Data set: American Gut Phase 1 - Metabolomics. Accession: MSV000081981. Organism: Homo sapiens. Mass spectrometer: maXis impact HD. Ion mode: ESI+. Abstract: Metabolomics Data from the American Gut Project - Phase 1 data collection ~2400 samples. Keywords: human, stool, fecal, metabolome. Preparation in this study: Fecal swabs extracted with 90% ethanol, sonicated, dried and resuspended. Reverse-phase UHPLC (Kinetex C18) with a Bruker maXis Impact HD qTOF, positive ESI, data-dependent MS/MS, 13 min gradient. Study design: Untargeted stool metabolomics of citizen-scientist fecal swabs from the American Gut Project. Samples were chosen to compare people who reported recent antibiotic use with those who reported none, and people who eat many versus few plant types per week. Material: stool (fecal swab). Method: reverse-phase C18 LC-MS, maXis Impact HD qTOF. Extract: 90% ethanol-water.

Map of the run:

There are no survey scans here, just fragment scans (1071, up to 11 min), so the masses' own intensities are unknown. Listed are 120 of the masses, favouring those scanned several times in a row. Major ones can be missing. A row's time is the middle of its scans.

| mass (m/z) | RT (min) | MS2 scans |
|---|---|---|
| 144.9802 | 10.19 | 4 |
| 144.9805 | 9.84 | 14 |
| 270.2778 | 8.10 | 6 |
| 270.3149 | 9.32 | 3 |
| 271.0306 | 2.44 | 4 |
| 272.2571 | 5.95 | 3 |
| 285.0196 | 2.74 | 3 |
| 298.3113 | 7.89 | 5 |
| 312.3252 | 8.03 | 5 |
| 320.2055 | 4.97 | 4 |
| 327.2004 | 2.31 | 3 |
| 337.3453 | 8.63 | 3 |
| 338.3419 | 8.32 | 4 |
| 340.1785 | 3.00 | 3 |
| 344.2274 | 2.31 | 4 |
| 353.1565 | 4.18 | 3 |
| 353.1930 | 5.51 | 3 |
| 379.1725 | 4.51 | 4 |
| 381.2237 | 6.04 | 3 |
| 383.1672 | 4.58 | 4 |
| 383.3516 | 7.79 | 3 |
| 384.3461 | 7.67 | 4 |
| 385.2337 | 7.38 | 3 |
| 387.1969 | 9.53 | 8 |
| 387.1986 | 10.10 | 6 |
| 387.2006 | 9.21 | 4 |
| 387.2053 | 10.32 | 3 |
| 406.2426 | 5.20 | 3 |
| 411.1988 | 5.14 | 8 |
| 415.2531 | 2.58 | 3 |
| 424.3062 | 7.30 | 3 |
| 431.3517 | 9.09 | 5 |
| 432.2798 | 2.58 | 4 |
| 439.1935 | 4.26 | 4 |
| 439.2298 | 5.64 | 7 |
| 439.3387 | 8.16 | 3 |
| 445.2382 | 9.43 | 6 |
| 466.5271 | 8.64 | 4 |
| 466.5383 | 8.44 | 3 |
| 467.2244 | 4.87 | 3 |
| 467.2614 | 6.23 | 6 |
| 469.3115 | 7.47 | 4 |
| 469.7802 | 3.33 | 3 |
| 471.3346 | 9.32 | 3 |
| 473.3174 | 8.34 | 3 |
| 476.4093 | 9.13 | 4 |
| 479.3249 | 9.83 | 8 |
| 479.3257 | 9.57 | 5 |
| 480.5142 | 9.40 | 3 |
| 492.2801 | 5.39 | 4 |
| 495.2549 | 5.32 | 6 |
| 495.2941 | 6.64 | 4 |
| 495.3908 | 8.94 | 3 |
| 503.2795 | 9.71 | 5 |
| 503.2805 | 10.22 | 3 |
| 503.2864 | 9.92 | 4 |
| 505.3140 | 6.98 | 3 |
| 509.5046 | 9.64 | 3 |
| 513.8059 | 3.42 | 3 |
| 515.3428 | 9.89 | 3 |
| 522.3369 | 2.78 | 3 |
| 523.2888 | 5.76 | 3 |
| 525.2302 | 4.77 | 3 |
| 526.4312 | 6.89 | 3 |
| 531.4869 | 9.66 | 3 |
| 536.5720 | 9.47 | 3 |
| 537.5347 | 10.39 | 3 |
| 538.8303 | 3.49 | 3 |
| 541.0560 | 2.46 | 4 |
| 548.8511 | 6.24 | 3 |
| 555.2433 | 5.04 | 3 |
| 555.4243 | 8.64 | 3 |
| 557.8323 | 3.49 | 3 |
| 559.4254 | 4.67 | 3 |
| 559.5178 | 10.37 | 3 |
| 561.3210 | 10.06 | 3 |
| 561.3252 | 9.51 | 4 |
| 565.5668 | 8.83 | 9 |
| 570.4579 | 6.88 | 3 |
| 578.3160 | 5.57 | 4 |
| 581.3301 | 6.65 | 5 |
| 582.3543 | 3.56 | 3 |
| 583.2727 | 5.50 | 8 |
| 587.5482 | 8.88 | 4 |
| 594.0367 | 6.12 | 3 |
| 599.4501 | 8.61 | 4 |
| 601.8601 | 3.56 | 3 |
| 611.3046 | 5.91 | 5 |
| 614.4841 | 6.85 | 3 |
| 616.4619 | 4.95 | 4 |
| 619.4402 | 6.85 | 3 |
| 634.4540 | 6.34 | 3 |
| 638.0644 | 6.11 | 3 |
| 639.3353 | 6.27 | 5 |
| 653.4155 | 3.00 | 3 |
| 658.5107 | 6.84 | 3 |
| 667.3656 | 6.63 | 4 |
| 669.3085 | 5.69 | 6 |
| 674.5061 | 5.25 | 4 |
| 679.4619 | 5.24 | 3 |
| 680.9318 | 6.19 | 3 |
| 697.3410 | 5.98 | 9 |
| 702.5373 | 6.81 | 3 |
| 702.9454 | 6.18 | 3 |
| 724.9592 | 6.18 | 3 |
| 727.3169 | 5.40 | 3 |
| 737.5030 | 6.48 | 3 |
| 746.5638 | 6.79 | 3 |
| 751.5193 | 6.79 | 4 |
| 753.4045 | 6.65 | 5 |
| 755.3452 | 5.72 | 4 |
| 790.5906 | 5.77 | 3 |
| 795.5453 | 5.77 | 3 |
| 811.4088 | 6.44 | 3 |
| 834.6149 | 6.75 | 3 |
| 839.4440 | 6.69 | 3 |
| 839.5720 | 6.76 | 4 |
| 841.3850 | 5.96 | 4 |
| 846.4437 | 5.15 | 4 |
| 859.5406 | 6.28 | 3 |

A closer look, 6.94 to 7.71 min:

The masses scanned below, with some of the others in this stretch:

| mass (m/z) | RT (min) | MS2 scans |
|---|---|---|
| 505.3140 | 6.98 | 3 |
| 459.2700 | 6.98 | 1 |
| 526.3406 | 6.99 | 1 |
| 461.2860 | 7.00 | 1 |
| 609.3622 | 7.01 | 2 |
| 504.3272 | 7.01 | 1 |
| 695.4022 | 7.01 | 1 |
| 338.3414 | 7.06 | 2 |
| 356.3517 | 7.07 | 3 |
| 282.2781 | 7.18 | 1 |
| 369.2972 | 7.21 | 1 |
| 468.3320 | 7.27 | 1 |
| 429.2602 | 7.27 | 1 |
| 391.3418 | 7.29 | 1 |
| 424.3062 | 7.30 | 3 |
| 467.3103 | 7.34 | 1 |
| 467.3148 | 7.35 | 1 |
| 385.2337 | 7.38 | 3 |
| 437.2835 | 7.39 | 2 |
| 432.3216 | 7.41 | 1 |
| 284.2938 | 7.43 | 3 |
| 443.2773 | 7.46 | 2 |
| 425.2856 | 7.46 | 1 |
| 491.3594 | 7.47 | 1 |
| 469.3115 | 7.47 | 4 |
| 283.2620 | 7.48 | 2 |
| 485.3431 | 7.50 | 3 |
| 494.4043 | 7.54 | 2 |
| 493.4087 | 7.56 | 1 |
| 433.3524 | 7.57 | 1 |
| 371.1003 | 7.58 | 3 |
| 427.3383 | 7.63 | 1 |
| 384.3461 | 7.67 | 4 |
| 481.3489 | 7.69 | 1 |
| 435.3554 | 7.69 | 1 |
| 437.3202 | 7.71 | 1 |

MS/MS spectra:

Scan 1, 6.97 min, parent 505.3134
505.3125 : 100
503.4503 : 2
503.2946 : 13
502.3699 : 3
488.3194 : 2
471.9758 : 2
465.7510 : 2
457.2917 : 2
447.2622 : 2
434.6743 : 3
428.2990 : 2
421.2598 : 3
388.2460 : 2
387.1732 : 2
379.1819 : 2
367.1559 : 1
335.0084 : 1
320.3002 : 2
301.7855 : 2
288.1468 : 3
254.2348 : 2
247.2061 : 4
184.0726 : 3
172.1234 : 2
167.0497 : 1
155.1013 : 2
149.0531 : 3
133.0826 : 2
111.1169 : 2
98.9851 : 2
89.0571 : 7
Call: Ion formula probably C27H46NaO7+.

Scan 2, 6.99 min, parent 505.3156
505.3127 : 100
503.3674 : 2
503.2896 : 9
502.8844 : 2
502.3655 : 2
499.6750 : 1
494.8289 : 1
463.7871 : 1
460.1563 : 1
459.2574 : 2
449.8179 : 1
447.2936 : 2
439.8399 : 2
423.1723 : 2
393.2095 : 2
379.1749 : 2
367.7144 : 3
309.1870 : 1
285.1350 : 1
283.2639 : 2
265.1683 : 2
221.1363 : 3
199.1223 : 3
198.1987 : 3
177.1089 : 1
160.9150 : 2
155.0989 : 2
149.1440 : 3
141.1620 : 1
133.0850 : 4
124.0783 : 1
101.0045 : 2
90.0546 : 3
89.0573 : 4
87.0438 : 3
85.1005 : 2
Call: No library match. No formula scored well. Fragments with one fitting formula: 90.0546 C3H8NO2+, 87.0438 C4H7O2+, 85.1005 C6H13+.

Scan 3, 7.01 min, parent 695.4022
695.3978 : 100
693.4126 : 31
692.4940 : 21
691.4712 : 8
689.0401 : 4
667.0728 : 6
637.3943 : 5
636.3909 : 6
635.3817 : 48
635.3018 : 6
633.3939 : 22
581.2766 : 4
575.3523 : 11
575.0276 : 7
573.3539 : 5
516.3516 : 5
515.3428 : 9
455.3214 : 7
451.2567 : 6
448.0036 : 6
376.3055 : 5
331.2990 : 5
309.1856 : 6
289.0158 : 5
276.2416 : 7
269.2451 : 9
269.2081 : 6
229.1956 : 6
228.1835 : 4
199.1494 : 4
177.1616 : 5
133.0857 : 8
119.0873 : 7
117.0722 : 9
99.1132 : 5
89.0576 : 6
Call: Ion formula probably C35H60NaO12+. A better scan would help confirm this. Confidence 0.76.
Fragment ions:
  133.0857 C6H13O3+
  229.1956 C17H25+
  269.2081 C14H30NaO3+
  289.0158 C8H10NaO10+
  309.1856 C21H25O2+
  331.2990 C23H39O+
  455.3214 C22H47O9+
  515.3428 C24H51O11+
  575.3523 C31H52NaO8+
  633.3939 C34H58NaO9+ (CH2O3 lost)
  635.3817 C35H55O10+
  695.3978 precursor

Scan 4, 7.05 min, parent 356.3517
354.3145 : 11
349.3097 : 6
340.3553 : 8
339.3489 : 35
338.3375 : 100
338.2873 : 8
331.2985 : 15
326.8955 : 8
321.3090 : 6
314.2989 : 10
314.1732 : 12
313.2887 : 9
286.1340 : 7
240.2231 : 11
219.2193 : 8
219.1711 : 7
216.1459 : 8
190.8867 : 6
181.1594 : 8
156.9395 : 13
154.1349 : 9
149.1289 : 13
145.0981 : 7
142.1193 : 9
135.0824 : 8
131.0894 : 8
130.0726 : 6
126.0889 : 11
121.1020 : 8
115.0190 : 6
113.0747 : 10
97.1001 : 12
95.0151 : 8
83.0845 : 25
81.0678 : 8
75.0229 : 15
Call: Ion formula probably C22H46NO2+.

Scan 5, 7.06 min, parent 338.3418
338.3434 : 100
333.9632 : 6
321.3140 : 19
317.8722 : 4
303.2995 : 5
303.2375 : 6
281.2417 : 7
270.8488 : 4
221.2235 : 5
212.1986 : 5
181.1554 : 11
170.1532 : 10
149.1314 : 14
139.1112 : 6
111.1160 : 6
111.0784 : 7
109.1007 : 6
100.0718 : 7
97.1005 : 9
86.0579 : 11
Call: [M+H]+ of FA 22:1 amide, C22H43NO.

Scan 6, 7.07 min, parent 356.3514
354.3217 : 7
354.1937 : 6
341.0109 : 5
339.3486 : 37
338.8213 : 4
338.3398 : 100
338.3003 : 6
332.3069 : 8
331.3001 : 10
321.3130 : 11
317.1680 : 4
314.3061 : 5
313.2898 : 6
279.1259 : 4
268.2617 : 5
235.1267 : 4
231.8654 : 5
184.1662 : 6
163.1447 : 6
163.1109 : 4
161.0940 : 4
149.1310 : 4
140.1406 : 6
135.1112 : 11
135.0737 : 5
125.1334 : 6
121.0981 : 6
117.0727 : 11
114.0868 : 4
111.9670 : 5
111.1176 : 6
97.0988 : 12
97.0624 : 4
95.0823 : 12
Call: Likely formula C22H45NO2 ([M+H]+, ion C22H46NO2+). Confidence 0.83.
Fragment ions:
  268.2617 C17H34NO+ (C5H12O lost)
  314.3061 C19H40NO2+ (C3H6 lost)
  321.3130 C22H41O+ (H2O + NH3 lost)
  338.3398 C22H44NO+ (H2O lost)

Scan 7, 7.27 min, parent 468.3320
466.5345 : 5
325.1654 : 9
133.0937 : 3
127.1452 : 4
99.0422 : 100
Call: Ion formula probably C26H46NO6+. Some main peaks are unassigned, so the spectrum may be mixed.

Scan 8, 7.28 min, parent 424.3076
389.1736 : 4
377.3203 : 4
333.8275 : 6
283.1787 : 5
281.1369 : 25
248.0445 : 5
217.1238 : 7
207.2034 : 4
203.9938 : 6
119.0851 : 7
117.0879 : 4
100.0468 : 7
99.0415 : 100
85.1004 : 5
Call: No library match. No formula scored well. Fragments with one fitting formula: 119.0851 C9H11+, 85.1004 C6H13+.

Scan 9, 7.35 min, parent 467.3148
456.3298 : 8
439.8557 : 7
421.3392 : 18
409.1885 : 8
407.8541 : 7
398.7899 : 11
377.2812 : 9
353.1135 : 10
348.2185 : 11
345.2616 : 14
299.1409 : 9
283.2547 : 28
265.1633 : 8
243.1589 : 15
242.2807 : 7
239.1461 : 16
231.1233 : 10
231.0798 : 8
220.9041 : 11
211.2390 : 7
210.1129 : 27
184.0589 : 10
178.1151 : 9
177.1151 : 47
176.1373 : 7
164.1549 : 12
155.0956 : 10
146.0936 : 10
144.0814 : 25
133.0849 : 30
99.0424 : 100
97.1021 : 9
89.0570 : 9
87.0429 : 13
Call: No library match. No formula scored well. Fragments with one fitting formula: 144.0814 C10H10N+, 87.0429 C4H7O2+.

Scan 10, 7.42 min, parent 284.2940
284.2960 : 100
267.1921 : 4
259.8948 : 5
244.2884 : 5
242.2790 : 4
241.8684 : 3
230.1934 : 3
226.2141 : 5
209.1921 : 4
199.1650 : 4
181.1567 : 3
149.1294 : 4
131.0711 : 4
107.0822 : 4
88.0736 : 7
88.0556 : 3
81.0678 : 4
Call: Ion formula probably C18H38NO+.

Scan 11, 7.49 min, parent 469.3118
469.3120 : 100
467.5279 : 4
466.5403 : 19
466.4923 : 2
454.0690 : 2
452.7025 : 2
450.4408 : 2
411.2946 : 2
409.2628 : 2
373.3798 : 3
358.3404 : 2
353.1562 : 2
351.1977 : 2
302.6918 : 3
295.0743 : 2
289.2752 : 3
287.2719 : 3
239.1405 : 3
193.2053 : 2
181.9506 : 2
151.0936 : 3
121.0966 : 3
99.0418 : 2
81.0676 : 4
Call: Ion formula probably C24H46NaO7+. Another ion of the same compound would help confirm this.

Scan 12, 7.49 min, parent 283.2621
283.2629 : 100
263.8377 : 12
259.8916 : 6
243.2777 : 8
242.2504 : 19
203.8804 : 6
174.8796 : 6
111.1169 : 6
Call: The ion is C18H35O2+. A better scan would help confirm this.

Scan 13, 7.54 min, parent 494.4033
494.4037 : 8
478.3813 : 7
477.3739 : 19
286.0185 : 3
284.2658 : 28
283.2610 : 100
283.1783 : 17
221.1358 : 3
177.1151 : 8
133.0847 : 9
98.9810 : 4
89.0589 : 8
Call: The ion is C26H56NO7+. Some main peaks are unassigned, so the spectrum may be mixed.

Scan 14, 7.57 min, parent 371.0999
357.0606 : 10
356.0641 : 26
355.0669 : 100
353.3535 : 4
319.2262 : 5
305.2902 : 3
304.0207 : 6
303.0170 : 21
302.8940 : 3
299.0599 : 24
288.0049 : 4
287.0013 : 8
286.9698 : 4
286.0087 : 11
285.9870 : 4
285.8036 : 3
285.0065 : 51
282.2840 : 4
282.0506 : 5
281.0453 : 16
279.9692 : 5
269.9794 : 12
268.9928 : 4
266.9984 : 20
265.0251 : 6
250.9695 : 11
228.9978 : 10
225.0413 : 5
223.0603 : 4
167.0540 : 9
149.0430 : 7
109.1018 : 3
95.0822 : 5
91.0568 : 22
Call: Reads as siloxane background ion. Confidence 0.95.

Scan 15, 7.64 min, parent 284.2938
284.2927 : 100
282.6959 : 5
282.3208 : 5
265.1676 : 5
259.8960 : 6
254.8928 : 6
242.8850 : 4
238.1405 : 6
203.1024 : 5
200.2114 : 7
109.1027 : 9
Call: Ion formula probably C18H38NO+.

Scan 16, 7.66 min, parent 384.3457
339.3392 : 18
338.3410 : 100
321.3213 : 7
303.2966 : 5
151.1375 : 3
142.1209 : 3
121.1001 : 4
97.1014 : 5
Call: The ion is C23H46NO3+. A better scan would help confirm this. Confidence 0.97.
Fragment ions:
  97.1014 C7H13+
  338.3410 C22H44NO+ (CH2O2 lost)

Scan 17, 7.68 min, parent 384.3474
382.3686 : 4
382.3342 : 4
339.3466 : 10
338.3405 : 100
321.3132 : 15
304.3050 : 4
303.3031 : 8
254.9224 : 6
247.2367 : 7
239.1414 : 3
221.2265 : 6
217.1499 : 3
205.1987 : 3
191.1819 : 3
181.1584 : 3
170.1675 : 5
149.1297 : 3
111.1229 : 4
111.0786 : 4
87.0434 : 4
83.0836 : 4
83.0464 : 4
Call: Likely formula C23H45NO3 ([M+H]+, ion C23H46NO3+). Confidence 0.77.
Fragment ions:
  221.2265 C16H29+
  303.3031 C22H39+
  321.3132 C22H41O+ (CH5NO2 lost)
  338.3405 C22H44NO+ (CH2O2 lost)

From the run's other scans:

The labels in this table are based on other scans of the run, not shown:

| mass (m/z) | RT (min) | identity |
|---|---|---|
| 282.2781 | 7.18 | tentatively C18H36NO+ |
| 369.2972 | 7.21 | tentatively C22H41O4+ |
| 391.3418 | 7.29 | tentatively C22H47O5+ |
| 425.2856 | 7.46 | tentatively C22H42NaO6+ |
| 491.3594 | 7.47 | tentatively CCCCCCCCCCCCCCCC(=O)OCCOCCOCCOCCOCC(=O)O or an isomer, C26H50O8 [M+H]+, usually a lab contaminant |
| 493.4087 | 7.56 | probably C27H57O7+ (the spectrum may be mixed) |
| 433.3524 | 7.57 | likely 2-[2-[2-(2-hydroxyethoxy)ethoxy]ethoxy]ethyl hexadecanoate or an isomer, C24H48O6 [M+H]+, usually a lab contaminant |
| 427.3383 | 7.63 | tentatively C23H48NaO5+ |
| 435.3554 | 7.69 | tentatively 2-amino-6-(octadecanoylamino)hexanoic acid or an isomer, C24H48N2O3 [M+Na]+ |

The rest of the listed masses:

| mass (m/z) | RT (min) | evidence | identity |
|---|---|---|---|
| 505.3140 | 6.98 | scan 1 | tentatively C27H46NaO7+ |
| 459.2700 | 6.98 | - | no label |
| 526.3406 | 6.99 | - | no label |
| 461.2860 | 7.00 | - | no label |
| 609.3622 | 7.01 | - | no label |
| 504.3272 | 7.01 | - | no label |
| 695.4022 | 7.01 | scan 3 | tentatively C35H60NaO12+ |
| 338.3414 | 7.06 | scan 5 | likely FA 22:1 amide, C22H43NO [M+H]+, usually a lab contaminant |
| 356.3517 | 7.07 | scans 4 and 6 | probably C22H45NO2 [M+H]+ |
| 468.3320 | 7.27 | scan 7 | tentatively C26H46NO6+ (the spectrum may be mixed) |
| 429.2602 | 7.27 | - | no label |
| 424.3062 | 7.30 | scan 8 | no label |
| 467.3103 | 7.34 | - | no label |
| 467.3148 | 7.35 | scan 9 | no label |
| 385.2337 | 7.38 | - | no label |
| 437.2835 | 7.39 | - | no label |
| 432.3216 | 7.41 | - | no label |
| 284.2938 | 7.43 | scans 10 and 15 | tentatively C18H38NO+ |
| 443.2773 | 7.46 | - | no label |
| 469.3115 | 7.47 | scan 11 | tentatively C24H46NaO7+ |
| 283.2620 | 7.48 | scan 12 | probably C18H35O2+ |
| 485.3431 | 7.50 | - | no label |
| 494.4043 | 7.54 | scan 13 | probably C26H56NO7+ (the spectrum may be mixed) |
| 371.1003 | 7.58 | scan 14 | probably a siloxane background ion |
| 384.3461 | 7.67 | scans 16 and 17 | probably C23H45NO3 [M+H]+ |
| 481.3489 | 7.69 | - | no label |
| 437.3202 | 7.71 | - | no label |